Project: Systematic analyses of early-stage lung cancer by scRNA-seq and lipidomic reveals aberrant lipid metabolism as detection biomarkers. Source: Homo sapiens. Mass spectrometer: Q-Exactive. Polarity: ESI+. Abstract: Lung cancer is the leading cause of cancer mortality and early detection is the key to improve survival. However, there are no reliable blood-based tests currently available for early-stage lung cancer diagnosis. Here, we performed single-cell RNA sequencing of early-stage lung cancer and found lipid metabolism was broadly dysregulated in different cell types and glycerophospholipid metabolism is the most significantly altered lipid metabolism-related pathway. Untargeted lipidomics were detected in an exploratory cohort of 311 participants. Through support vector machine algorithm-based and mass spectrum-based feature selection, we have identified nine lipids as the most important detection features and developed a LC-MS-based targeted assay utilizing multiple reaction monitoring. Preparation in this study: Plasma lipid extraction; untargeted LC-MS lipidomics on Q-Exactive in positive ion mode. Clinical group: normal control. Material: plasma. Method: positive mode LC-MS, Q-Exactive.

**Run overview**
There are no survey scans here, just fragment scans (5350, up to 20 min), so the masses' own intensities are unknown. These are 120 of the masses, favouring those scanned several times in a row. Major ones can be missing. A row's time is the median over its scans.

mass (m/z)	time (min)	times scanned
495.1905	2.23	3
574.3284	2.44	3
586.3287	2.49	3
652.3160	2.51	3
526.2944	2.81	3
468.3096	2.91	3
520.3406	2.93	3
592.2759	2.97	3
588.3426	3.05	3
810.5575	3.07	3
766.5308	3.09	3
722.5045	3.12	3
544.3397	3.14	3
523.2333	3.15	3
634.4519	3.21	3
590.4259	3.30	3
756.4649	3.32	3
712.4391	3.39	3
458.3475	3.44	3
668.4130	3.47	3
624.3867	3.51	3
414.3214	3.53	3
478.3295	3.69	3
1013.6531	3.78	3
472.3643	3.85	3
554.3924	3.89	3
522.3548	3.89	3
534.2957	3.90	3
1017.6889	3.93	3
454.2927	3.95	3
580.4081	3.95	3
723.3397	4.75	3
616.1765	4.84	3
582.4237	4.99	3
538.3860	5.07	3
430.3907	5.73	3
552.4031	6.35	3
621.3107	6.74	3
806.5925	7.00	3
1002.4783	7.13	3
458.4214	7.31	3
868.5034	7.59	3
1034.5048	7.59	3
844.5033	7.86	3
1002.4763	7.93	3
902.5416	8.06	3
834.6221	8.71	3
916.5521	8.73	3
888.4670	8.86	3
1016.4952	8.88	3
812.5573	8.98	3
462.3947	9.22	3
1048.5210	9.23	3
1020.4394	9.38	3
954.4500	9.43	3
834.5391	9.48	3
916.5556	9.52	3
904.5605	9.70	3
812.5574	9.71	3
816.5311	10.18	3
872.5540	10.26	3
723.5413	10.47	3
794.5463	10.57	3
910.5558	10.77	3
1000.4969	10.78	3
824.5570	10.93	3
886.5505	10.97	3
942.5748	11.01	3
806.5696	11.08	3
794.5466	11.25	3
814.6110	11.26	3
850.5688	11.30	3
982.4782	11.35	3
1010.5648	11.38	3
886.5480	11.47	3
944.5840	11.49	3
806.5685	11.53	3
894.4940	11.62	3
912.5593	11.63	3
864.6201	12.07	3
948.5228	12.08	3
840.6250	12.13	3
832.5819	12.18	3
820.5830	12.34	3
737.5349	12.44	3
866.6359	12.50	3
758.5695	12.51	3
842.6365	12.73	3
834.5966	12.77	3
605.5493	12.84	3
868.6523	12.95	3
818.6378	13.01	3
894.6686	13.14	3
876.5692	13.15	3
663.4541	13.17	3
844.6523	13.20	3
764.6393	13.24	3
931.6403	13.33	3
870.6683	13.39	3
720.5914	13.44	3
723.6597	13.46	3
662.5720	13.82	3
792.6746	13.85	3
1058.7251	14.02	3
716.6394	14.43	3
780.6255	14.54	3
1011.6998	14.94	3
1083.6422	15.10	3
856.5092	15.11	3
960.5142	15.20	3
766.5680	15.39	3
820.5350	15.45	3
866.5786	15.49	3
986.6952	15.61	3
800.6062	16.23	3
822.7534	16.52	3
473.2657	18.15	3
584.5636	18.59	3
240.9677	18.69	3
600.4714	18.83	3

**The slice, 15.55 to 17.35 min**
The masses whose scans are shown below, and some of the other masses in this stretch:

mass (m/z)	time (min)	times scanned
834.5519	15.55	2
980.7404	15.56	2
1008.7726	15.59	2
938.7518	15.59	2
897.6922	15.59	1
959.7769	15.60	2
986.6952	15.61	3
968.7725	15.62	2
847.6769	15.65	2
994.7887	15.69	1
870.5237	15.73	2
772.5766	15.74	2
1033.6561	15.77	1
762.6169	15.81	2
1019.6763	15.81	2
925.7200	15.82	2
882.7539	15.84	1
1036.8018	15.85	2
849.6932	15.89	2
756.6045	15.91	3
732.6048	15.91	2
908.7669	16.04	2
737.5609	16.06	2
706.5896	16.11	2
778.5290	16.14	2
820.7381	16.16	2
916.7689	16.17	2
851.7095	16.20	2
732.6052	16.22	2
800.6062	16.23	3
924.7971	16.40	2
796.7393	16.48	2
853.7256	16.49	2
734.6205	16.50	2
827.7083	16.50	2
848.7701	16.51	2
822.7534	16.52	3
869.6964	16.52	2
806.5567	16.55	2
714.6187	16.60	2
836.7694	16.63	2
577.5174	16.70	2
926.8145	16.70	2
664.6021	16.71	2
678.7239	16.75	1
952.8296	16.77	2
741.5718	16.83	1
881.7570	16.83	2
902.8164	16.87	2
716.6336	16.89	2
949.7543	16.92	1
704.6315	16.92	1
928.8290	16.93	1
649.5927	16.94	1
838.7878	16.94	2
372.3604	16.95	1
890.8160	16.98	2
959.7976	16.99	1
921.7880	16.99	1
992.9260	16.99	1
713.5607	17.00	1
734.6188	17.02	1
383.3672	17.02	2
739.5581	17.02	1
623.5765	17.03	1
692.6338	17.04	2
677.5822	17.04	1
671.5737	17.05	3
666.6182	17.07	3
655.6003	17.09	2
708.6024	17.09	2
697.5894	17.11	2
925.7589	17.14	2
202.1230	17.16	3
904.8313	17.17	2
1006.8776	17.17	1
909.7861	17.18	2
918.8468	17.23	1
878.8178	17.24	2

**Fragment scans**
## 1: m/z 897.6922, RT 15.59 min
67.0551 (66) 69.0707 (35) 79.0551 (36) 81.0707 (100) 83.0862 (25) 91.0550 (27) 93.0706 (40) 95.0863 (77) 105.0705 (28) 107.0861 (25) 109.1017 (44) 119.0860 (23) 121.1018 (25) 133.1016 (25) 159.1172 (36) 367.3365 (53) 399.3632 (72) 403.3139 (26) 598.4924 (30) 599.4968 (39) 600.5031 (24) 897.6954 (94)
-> Tentative composition C57H94NaO6+.
Peak assignments: 67.0551: C5H7+; 69.0707: C5H9+; 79.0551: C6H7+; 81.0707: C6H9+; 83.0862: C6H11+; 91.0550: C7H7+; 93.0706: C7H9+; 95.0863: C7H11+; 105.0705: C8H9+; 107.0861: C8H11+; 109.1017: C8H13+; 119.0860: C9H11+; 121.1018: C9H13+; 133.1016: C10H13+; 159.1172: C12H15+; 897.6954: C57H94NaO6+ (precursor)

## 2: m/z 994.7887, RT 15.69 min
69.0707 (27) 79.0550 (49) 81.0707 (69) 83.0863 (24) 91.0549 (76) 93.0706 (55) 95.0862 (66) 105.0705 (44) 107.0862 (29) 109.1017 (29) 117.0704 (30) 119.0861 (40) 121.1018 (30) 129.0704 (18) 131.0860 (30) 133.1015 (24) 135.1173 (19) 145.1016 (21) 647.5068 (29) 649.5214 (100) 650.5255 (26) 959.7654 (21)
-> [M+NH4]+ of TG 62:13, C65H100O6 (rule-based lipid annotation). Sum composition; the individual chains are not resolved.
Peak assignments: 69.0707: C5H9+; 79.0550: C6H7+; 81.0707: C6H9+; 83.0863: C6H11+; 91.0549: C7H7+; 93.0706: C7H9+; 95.0862: C7H11+; 105.0705: C8H9+; 107.0862: C8H11+; 109.1017: C8H13+; 117.0704: C9H9+; 119.0861: C9H11+; 121.1018: C9H13+; 129.0704: C10H9+; 131.0860: C10H11+; 133.1015: C10H13+; 135.1173: C10H15+; 145.1016: C11H13+; 647.5068: C43H67O4+; 649.5214: C43H69O4+

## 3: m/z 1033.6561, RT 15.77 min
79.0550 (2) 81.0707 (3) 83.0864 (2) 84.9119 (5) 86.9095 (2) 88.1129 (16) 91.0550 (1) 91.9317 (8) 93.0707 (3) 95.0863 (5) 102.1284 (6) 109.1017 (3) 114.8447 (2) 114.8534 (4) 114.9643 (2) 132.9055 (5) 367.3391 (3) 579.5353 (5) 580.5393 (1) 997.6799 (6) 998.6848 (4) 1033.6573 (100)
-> Precursor loses HCl to 997.6799. By mass alone: 109.1017 C8H13+, 102.1284 C6H16N+, 95.0863 C7H11+, 93.0707 C7H9+, 91.0550 C7H7+, 88.1129 C5H14N+, 83.0864 C6H11+, 81.0707 C6H9+, 79.0550 C6H7+.

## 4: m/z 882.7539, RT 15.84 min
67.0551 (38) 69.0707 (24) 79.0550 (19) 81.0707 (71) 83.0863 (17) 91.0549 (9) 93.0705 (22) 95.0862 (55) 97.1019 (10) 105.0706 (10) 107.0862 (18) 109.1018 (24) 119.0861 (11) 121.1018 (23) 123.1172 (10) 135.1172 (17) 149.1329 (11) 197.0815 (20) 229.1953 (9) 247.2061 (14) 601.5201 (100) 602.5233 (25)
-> triacylglycerol; TG 53:6; C56H96O6; [M+NH4]+. Sum composition; the individual chains are not resolved.
Peak assignments: 67.0551: C5H7+; 69.0707: C5H9+; 79.0550: C6H7+; 81.0707: C6H9+; 83.0863: C6H11+; 91.0549: C7H7+; 93.0705: C7H9+; 95.0862: C7H11+; 97.1019: C7H13+; 105.0706: C8H9+; 107.0862: C8H11+; 109.1018: C8H13+; 119.0861: C9H11+; 121.1018: C9H13+; 123.1172: C9H15+; 135.1172: C10H15+; 149.1329: C11H17+; 197.0815: C10H13O4+; 229.1953: C17H25+; 247.2061: C17H27O+; 601.5201: C39H69O4+

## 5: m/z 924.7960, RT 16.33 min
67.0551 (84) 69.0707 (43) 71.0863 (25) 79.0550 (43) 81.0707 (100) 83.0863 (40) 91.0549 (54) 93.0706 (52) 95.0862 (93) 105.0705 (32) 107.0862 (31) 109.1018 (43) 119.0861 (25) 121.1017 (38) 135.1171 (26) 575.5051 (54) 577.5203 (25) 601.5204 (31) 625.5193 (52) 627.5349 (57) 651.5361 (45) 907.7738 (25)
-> Tentative composition C59H106NO6+.
Peak assignments: 67.0551: C5H7+; 69.0707: C5H9+; 71.0863: C5H11+; 79.0550: C6H7+; 81.0707: C6H9+; 83.0863: C6H11+; 91.0549: C7H7+; 93.0706: C7H9+; 95.0862: C7H11+; 105.0705: C8H9+; 107.0862: C8H11+; 109.1018: C8H13+; 119.0861: C9H11+; 121.1017: C9H13+; 135.1171: C10H15+; 575.5051: C37H67O4+; 577.5203: C37H69O4+; 601.5204: C39H69O4+; 625.5193: C41H69O4+; 627.5349: C41H71O4+; 651.5361: C43H71O4+; 907.7738: C59H103O6+ loss of NH3

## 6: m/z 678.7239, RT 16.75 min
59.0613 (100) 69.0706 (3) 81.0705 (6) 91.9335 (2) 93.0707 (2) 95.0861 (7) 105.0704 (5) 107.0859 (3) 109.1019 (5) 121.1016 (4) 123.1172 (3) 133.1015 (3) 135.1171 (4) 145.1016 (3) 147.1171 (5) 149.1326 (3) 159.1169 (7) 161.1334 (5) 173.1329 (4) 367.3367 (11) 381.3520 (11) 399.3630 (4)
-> Candidate ion formulas, none certain: C44H92N3O+, score 0.09. By mass alone: 161.1334 C12H17+, 109.1019 C8H13+, 95.0861 C7H11+, 81.0705 C6H9+, 59.0613 C2H7N2+.

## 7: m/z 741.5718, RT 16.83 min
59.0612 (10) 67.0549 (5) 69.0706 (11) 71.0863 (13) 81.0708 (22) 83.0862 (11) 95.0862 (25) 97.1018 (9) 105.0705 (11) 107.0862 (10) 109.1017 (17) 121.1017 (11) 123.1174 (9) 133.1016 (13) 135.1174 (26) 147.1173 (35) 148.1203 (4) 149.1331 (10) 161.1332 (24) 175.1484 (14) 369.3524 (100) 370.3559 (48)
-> By mass alone: 161.1332 C12H17+, 149.1331 C11H17+, 135.1174 C10H15+, 123.1174 C9H15+, 121.1017 C9H13+, 109.1017 C8H13+, 107.0862 C8H11+, 105.0705 C8H9+, 97.1018 C7H13+, 95.0862 C7H11+, 83.0862 C6H11+, 81.0708 C6H9+, 71.0863 C5H11+, 69.0706 C5H9+, 59.0612 C2H7N2+.

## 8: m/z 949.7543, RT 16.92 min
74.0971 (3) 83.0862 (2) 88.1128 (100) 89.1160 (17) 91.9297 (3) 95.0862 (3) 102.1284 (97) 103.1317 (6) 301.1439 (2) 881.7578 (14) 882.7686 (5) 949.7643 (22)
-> Tentative composition C59H106KO6+. This ion alone may not settle the call. Much of the strong signal is not assigned to this ion.

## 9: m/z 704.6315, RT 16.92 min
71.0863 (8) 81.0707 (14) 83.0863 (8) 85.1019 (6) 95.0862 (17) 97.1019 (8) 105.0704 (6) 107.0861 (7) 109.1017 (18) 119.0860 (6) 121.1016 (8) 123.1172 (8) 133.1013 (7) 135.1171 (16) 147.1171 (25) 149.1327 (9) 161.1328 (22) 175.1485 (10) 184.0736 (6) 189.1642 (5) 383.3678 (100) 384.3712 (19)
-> Likely formula C48H78O2 ([M+NH4]+, ion C48H82NO2+). Estimated probability 0.99.
Peak assignments: 71.0863: C5H11+; 81.0707: C6H9+; 83.0863: C6H11+; 85.1019: C6H13+; 95.0862: C7H11+; 97.1019: C7H13+; 105.0704: C8H9+; 107.0861: C8H11+; 109.1017: C8H13+; 119.0860: C9H11+; 121.1016: C9H13+; 123.1172: C9H15+; 133.1013: C10H13+; 135.1171: C10H15+; 147.1171: C11H15+; 149.1327: C11H17+; 161.1328: C12H17+; 175.1485: C13H19+; 189.1642: C14H21+; 383.3678: C28H47+
Chance of each structure for C48H78O2 [M+NH4]+: CCCCCC=CCC=CCC=CCCCCCCC(=O)OC1CCC2(C)C(=CCC3C2CCC2(C)C(C(C)C=CC(C)C(C)C)CCC32)C1 11%; CCC=CCC=CCC=CCC=CCCCCCC(=O)OC1CCC2(C)C(=CCC3C2CCC2(C)C(C(C)CCC(CC)C(C)C)CCC32)C1 4%; not listed 85%

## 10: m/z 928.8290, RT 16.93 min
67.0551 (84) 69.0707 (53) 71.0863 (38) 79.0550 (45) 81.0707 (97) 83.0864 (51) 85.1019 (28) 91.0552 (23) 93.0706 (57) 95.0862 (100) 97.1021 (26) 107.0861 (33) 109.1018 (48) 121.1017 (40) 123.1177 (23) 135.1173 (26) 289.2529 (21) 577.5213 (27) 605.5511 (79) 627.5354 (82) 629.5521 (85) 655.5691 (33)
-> [M+NH4]+ of TG 56:4, C59H106O6 (rule-based lipid annotation). Only the total of carbons and double bonds is known.
Peak assignments: 67.0551: C5H7+; 69.0707: C5H9+; 71.0863: C5H11+; 79.0550: C6H7+; 81.0707: C6H9+; 83.0864: C6H11+; 85.1019: C6H13+; 91.0552: C7H7+; 93.0706: C7H9+; 95.0862: C7H11+; 97.1021: C7H13+; 107.0861: C8H11+; 109.1018: C8H13+; 121.1017: C9H13+; 123.1177: C9H15+; 135.1173: C10H15+; 289.2529: C20H33O+; 577.5213: C37H69O4+; 605.5511: C39H73O4+; 627.5354: C41H71O4+; 629.5521: C41H73O4+; 655.5691: C43H75O4+

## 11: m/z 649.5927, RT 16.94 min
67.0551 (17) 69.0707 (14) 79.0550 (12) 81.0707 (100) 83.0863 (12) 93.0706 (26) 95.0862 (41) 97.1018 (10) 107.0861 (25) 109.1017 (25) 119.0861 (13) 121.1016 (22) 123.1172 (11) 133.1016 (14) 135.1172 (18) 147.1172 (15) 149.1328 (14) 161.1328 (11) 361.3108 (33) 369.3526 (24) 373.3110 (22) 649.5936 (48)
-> A weak lead: CE 18:2, C45H76O2, [M+H]+. Estimated probability 0.54.
Peak assignments: 67.0551: C5H7+; 69.0707: C5H9+; 79.0550: C6H7+; 81.0707: C6H9+; 83.0863: C6H11+; 93.0706: C7H9+; 95.0862: C7H11+; 97.1018: C7H13+; 107.0861: C8H11+; 109.1017: C8H13+; 119.0861: C9H11+; 121.1016: C9H13+; 123.1172: C9H15+; 133.1016: C10H13+; 135.1172: C10H15+; 147.1172: C11H15+; 149.1328: C11H17+; 161.1328: C12H17+; 361.3108: C24H41O2+; 369.3526: C27H45+; 373.3110: C25H41O2+; 649.5936: C45H77O2+ (precursor)

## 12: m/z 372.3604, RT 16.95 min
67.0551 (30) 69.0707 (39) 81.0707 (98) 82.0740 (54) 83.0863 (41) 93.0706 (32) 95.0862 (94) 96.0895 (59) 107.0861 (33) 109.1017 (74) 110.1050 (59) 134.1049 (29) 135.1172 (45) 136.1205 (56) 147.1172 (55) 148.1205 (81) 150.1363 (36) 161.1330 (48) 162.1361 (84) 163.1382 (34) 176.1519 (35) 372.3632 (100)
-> By mass alone: 109.1017 C8H13+, 107.0861 C8H11+, 95.0862 C7H11+, 93.0706 C7H9+, 83.0863 C6H11+, 81.0707 C6H9+, 69.0707 C5H9+, 67.0551 C5H7+.

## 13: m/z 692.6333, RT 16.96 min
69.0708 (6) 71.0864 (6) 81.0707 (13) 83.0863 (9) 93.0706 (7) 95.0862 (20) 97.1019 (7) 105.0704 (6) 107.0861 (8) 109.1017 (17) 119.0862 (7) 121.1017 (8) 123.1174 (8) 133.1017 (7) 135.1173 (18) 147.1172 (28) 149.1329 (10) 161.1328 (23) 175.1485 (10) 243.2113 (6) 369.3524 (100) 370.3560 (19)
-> cholesteryl ester; CE 20:3; C47H78O2; [M+NH4]+. The chain is known only by its carbons and double bonds.
Peak assignments: 69.0708: C5H9+; 71.0864: C5H11+; 81.0707: C6H9+; 83.0863: C6H11+; 93.0706: C7H9+; 95.0862: C7H11+; 97.1019: C7H13+; 105.0704: C8H9+; 107.0861: C8H11+; 109.1017: C8H13+; 119.0862: C9H11+; 121.1017: C9H13+; 123.1174: C9H15+; 133.1017: C10H13+; 135.1173: C10H15+; 147.1172: C11H15+; 149.1329: C11H17+; 161.1328: C12H17+; 175.1485: C13H19+; 243.2113: C18H27+; 369.3524: C27H45+

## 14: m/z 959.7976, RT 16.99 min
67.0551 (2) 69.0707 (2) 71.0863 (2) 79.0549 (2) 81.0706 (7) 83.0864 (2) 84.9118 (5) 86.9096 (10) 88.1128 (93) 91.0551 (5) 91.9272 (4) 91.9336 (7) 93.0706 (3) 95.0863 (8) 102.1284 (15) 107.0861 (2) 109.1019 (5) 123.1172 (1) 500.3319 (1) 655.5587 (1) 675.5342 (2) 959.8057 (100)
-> Composition C61H108NaO6+; not identified further. This ion alone may not settle the call. Much of the strong signal is not assigned to this ion.

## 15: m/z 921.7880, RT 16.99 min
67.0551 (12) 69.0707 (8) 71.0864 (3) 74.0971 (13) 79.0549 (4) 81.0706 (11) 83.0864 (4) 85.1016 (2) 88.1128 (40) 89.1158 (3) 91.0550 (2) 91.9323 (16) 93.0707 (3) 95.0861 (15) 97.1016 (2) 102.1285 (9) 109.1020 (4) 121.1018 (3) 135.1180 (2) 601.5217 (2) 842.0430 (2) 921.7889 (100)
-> A weak lead: HexCer 49:4;O2, C55H101NO8, [M+NH4]+. A better scan would help confirm this. Estimated probability 0.67.
Peak assignments: 67.0551: C5H7+; 69.0707: C5H9+; 71.0864: C5H11+; 74.0971: C4H12N+; 79.0549: C6H7+; 81.0706: C6H9+; 83.0864: C6H11+; 85.1016: C6H13+; 88.1128: C5H14N+; 91.0550: C7H7+; 93.0707: C7H9+; 95.0861: C7H11+; 97.1016: C7H13+; 102.1285: C6H16N+; 109.1020: C8H13+; 121.1018: C9H13+; 135.1180: C10H15+; 921.7889: C55H105N2O8+ (precursor)

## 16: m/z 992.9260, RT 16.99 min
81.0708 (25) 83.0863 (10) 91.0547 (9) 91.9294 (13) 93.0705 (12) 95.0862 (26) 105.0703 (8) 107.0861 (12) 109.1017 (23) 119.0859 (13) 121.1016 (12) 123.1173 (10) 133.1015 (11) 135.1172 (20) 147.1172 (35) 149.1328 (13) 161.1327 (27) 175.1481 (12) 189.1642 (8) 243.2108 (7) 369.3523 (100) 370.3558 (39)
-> By mass alone: 123.1173 C9H15+, 121.1016 C9H13+, 109.1017 C8H13+, 107.0861 C8H11+, 105.0703 C8H9+, 95.0862 C7H11+, 93.0705 C7H9+, 91.0547 C7H7+, 83.0863 C6H11+, 81.0708 C6H9+.

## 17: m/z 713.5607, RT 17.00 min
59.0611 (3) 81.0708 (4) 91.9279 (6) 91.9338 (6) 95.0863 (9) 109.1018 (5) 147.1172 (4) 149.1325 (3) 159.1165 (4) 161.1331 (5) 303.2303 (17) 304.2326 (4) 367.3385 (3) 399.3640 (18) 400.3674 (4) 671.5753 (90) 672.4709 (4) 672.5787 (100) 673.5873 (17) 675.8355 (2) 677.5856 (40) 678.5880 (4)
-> Comes out with scan 13, and together they fit one molecule, C47H78O2, as [M+NH4]+ there and [M+K]+ here. So this ion is probably C47H78KO2+.

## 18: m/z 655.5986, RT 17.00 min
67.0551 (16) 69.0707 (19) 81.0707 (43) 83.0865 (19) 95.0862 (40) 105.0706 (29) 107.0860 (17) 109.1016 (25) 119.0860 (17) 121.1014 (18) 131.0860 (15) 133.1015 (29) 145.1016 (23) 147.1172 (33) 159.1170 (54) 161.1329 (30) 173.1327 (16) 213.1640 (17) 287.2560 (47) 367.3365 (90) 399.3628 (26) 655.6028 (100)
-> Likely formula C44H78O3 ([M+H]+, ion C44H79O3+). Estimated probability 0.88.
Peak assignments: 67.0551: C5H7+; 69.0707: C5H9+; 81.0707: C6H9+; 83.0865: C6H11+; 95.0862: C7H11+; 105.0706: C8H9+; 107.0860: C8H11+; 109.1016: C8H13+; 119.0860: C9H11+; 121.1014: C9H13+; 131.0860: C10H11+; 133.1015: C10H13+; 145.1016: C11H13+; 147.1172: C11H15+; 159.1170: C12H15+; 161.1329: C12H17+; 173.1327: C13H17+; 213.1640: C16H21+; 367.3365: C27H43+; 399.3628: C28H47O+; 655.6028: C44H79O3+ (precursor)

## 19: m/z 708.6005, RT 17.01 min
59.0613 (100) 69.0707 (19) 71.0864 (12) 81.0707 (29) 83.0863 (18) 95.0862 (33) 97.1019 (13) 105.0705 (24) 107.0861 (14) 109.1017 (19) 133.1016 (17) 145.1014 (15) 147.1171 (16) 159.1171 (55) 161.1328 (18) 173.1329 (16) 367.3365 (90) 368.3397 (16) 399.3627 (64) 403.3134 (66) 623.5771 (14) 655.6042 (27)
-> Tentative composition C44H83ClNO3+. Estimated probability 0.86.
Peak assignments: 69.0707: C5H9+; 71.0864: C5H11+; 81.0707: C6H9+; 83.0863: C6H11+; 95.0862: C7H11+; 97.1019: C7H13+; 105.0705: C8H9+; 107.0861: C8H11+; 109.1017: C8H13+; 133.1016: C10H13+; 145.1014: C11H13+; 147.1171: C11H15+; 159.1171: C12H15+; 161.1328: C12H17+; 173.1329: C13H17+; 367.3365: C27H43+

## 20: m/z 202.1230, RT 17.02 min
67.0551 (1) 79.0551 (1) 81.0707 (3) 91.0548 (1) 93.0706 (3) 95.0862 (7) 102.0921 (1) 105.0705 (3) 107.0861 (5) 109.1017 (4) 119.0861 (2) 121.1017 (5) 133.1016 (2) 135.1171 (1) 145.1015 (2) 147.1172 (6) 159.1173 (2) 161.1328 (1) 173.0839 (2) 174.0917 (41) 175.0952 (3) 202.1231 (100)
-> Likely formula C13H15NO ([M+H]+, ion C13H16NO+). Estimated probability 0.84.
Peak assignments: 81.0707: C6H9+; 93.0706: C7H9+; 95.0862: C7H11+; 105.0705: C8H9+ loss of C5H7NO; 107.0861: C8H11+ loss of C5H5NO; 109.1017: C8H13+ loss of C5H3NO; 119.0861: C9H11+ loss of C4H5NO; 121.1017: C9H13+ loss of C4H3NO; 133.1016: C10H13+ loss of C3H3NO; 145.1015: C11H13+ loss of C2H3NO; 147.1172: C11H15+ loss of C2HNO; 159.1173: C12H15+ loss of HNCO; 174.0917: C11H12NO+ loss of C2H4; 202.1231: C13H16NO+ (precursor)
Chance of each structure for C13H15NO [M+H]+: 6-ethoxy-2,4-dimethylquinoline, CCOc1ccc2nc(C)cc(C)c2c1 45%; not listed 55%

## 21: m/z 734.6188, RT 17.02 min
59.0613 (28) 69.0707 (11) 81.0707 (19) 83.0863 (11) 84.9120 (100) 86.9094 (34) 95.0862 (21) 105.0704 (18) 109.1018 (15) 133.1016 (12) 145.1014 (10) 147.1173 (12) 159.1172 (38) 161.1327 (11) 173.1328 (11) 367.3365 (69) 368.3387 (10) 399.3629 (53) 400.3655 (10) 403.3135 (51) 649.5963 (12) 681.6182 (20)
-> By mass alone: 133.1016 C10H13+, 109.1018 C8H13+, 105.0704 C8H9+, 95.0862 C7H11+, 83.0863 C6H11+, 81.0707 C6H9+, 69.0707 C5H9+, 59.0613 C2H7N2+.

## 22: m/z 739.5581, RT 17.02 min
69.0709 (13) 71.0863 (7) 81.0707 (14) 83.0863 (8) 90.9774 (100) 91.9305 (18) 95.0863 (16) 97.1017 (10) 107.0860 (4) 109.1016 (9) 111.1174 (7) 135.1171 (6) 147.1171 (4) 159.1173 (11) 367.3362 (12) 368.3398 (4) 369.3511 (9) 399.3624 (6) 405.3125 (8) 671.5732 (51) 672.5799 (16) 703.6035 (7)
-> By mass alone: 111.1174 C8H15+, 109.1016 C8H13+, 97.1017 C7H13+, 95.0863 C7H11+, 83.0863 C6H11+, 81.0707 C6H9+, 71.0863 C5H11+, 69.0709 C5H9+.

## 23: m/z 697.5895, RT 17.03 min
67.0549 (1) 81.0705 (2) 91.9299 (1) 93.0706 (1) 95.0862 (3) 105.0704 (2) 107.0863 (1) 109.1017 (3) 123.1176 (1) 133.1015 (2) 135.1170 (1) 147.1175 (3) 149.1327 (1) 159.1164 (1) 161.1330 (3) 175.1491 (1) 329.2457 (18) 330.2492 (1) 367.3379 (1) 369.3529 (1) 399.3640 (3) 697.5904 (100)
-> Elutes with scan 13, and the two masses fit one molecule, C47H78O2, as [M+NH4]+ there and [M+Na]+ here. A weak lead: CE 20:3, C47H78O2, [M+Na]+. Estimated probability 0.54.
Peak assignments: 67.0549: C5H7+; 81.0705: C6H9+; 93.0706: C7H9+; 95.0862: C7H11+; 105.0704: C8H9+; 107.0863: C8H11+; 109.1017: C8H13+; 123.1176: C9H15+; 133.1015: C10H13+; 135.1170: C10H15+; 147.1175: C11H15+; 149.1327: C11H17+; 161.1330: C12H17+; 175.1491: C13H19+; 329.2457: C20H34NaO2+; 697.5904: C47H78NaO2+ (precursor)

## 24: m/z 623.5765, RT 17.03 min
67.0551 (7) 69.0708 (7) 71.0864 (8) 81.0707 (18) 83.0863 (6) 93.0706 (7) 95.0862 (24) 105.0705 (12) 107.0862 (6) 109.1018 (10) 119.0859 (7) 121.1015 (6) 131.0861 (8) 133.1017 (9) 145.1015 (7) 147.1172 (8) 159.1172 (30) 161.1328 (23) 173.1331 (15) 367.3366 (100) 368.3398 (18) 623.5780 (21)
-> Tentative composition C43H75O2+. Estimated probability 0.76. Likely class: Steroids and steroid derivatives.
Peak assignments: 67.0551: C5H7+; 69.0708: C5H9+; 71.0864: C5H11+; 81.0707: C6H9+; 83.0863: C6H11+; 93.0706: C7H9+; 95.0862: C7H11+; 105.0705: C8H9+; 107.0862: C8H11+; 109.1018: C8H13+; 119.0859: C9H11+; 121.1015: C9H13+; 131.0861: C10H11+; 133.1017: C10H13+; 145.1015: C11H13+; 147.1172: C11H15+; 159.1172: C12H15+; 161.1328: C12H17+; 173.1331: C13H17+; 367.3366: C27H43+; 623.5780: C43H75O2+ (precursor)
Chance of each structure: CCCCCCCCCCCCCCCC(=O)OC1CCC2(C)C(=CC=C3C2CCC2(C)C3CCC2C(C)CCCC(C)C)C1 as [M+H]+ 17%; CCCCCCCCCCCCCCCC(=O)OC1CCC2(C)C3CCC4(C)C(C(C)CCCC(C)C)CCC4C3CC3OC32C1 as [M+H-H2O]+ 4%; not listed 79%

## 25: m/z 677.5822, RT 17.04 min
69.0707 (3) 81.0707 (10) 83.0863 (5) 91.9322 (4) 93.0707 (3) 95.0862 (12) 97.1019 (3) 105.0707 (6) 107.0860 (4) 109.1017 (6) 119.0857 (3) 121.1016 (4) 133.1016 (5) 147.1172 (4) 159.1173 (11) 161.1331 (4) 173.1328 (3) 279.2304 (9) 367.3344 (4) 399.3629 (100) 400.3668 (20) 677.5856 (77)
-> Elutes with scan 18, and together they fit one molecule, C44H78O3, as [M+H]+ there and [M+Na]+ here. That would make the ion C44H78NaO3+.
Peak assignments: 81.0707: C6H9+; 83.0863: C6H11+; 95.0862: C7H11+; 105.0707: C8H9+; 109.1017: C8H13+; 133.1016: C10H13+; 147.1172: C11H15+; 159.1173: C12H15+; 279.2304: C16H32NaO2+; 677.5856: C44H78NaO3+ (precursor)

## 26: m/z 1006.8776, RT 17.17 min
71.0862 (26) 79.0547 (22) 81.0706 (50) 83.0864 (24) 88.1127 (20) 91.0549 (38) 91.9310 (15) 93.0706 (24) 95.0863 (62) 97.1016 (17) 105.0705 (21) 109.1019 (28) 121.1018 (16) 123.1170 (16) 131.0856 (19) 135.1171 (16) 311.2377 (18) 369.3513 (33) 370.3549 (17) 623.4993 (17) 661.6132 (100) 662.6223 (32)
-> Composition C65H116NO6+; not identified further. Estimated probability 0.99.
Peak assignments: 71.0862: C5H11+; 79.0547: C6H7+; 81.0706: C6H9+; 83.0864: C6H11+; 91.0549: C7H7+; 93.0706: C7H9+; 95.0863: C7H11+; 97.1016: C7H13+; 105.0705: C8H9+; 109.1019: C8H13+; 121.1018: C9H13+; 123.1170: C9H15+; 131.0856: C10H11+; 135.1171: C10H15+; 311.2377: C22H31O+; 369.3513: C27H45+; 661.6132: C43H81O4+; 662.6223: C46H80NO+

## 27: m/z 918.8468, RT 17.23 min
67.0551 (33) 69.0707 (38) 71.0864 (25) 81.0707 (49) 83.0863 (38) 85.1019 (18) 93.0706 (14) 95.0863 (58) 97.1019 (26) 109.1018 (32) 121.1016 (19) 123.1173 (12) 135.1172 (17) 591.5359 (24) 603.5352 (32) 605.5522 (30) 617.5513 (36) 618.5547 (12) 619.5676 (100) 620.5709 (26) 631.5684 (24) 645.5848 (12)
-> triacylglycerol; TG 55:2; C58H108O6; [M+NH4]+.
Peak assignments: 67.0551: C5H7+; 69.0707: C5H9+; 71.0864: C5H11+; 81.0707: C6H9+; 83.0863: C6H11+; 85.1019: C6H13+; 93.0706: C7H9+; 95.0863: C7H11+; 97.1019: C7H13+; 109.1018: C8H13+; 121.1016: C9H13+; 123.1173: C9H15+; 135.1172: C10H15+; 591.5359: C38H71O4+; 603.5352: C39H71O4+; 605.5522: C39H73O4+; 617.5513: C40H73O4+; 619.5676: C40H75O4+; 631.5684: C41H75O4+; 645.5848: C42H77O4+

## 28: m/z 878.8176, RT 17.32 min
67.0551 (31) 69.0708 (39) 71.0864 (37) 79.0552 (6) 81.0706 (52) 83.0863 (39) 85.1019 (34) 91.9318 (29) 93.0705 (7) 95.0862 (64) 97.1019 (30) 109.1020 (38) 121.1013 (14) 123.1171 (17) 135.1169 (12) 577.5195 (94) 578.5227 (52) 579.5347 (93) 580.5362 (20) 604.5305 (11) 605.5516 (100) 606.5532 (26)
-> Composition C55H108NO6+; not identified further. Estimated probability 1.00. Likely class: Glycerolipids.
Peak assignments: 67.0551: C5H7+; 69.0708: C5H9+; 71.0864: C5H11+; 79.0552: C6H7+; 81.0706: C6H9+; 83.0863: C6H11+; 85.1019: C6H13+; 93.0705: C7H9+; 95.0862: C7H11+; 97.1019: C7H13+; 109.1020: C8H13+; 121.1013: C9H13+; 123.1171: C9H15+; 135.1169: C10H15+; 577.5195: C37H69O4+; 579.5347: C37H71O4+; 605.5516: C39H73O4+

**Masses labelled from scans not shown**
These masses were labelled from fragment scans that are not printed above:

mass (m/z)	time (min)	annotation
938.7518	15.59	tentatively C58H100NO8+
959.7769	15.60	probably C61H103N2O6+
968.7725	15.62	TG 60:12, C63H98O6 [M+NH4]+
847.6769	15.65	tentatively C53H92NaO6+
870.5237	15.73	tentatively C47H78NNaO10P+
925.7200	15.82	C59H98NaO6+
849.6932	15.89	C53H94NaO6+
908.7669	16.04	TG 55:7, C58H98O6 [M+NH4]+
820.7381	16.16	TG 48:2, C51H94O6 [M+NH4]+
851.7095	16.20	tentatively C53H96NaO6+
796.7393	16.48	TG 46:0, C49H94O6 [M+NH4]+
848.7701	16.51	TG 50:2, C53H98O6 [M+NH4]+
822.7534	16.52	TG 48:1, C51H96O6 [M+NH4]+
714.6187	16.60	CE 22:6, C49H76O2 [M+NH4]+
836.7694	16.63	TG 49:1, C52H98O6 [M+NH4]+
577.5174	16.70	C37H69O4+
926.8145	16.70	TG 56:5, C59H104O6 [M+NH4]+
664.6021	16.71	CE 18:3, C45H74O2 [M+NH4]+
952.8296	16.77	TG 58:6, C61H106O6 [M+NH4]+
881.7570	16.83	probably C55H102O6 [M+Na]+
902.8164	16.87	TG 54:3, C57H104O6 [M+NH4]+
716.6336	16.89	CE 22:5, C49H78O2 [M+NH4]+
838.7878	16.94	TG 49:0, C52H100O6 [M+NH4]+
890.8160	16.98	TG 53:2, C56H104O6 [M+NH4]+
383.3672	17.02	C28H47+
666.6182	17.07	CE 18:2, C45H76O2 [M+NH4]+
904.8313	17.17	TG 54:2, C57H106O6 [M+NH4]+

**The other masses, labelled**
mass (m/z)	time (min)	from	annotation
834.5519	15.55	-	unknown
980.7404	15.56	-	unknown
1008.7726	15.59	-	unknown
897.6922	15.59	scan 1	tentatively C57H94NaO6+
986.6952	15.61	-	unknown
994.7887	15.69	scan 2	TG 62:13, C65H100O6 [M+NH4]+
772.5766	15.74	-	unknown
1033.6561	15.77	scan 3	unknown
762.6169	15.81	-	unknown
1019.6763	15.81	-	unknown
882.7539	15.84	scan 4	TG 53:6, C56H96O6 [M+NH4]+
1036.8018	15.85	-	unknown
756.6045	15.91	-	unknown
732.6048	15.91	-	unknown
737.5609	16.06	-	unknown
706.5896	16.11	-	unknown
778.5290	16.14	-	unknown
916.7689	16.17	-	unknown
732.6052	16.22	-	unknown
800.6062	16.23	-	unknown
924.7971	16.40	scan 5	tentatively C59H106NO6+
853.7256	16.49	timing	probably [M+Na]+ of the molecule that gives 848.7701 (TG 50:2)
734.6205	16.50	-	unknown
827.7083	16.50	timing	probably [M+Na]+ of the molecule that gives 822.7534 (TG 48:1)
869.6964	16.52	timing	probably [M+K]+ of the molecule that gives 848.7701 (TG 50:2)
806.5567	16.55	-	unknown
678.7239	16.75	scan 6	unknown
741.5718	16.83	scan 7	unknown
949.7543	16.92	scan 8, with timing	probably [M+K]+ of the molecule that gives 928.8290 (TG 56:4)
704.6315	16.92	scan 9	probably C48H78O2 [M+NH4]+
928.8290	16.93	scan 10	TG 56:4, C59H106O6 [M+NH4]+
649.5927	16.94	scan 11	tentatively CE 18:2, C45H76O2 [M+H]+
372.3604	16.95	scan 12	unknown
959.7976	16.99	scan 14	probably C61H108NaO6+ (the spectrum may be mixed)
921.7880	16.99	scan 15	tentatively HexCer 49:4;O2, C55H101NO8 [M+NH4]+
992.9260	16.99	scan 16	unknown
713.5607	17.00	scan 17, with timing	probably [M+K]+ of the molecule that gives 692.6338 (CE 20:3)
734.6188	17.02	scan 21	unknown
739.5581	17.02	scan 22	unknown
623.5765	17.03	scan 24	tentatively C43H75O2+
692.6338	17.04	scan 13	CE 20:3, C47H78O2 [M+NH4]+
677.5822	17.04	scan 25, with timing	probably [M+Na]+ of the molecule that gives 655.6003 (C44H78O3)
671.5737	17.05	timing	probably [M+Na]+ of the molecule that gives 666.6182 (CE 18:2)
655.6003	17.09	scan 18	probably C44H78O3 [M+H]+
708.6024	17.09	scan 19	tentatively C44H83ClNO3+
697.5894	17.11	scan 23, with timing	probably [M+Na]+ of the molecule that gives 692.6338 (CE 20:3)
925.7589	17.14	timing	probably [M+K]+ of the molecule that gives 904.8313 (TG 54:2)
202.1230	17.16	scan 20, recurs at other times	probably C13H15NO [M+H]+ (perhaps background, or a peak's tail)
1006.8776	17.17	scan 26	C65H116NO6+
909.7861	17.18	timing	probably [M+Na]+ of the molecule that gives 904.8313 (TG 54:2)
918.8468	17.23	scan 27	TG 55:2, C58H108O6 [M+NH4]+
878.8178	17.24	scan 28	C55H108NO6+

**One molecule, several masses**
- At 16.51 min, 3 masses probably come from one molecule, TG 50:2 (C53H98O6): 848.7701 [M+NH4]+, 853.7256 [M+Na]+ and 869.6964 [M+K]+.
- At 16.52 min, 2 masses probably come from one molecule, TG 48:1 (C51H96O6): 822.7534 [M+NH4]+ and 827.7083 [M+Na]+.
- At 16.93 min, 2 masses probably come from one molecule, TG 56:4 (C59H106O6): 928.8290 [M+NH4]+ and 949.7543 [M+K]+.
- At 17.04 min, 3 masses probably come from one molecule, CE 20:3 (C47H78O2): 692.6338 [M+NH4]+, 697.5894 [M+Na]+ and 713.5607 [M+K]+.
- At 17.07 min, 2 masses probably come from one molecule, CE 18:2 (C45H76O2): 666.6182 [M+NH4]+ and 671.5737 [M+Na]+.
- At 17.09 min, 2 masses probably come from one molecule, C44H78O3: 655.6003 [M+H]+ and 677.5822 [M+Na]+.
- At 17.17 min, 3 masses probably come from one molecule, TG 54:2 (C57H106O6): 904.8313 [M+NH4]+, 909.7861 [M+Na]+ and 925.7589 [M+K]+.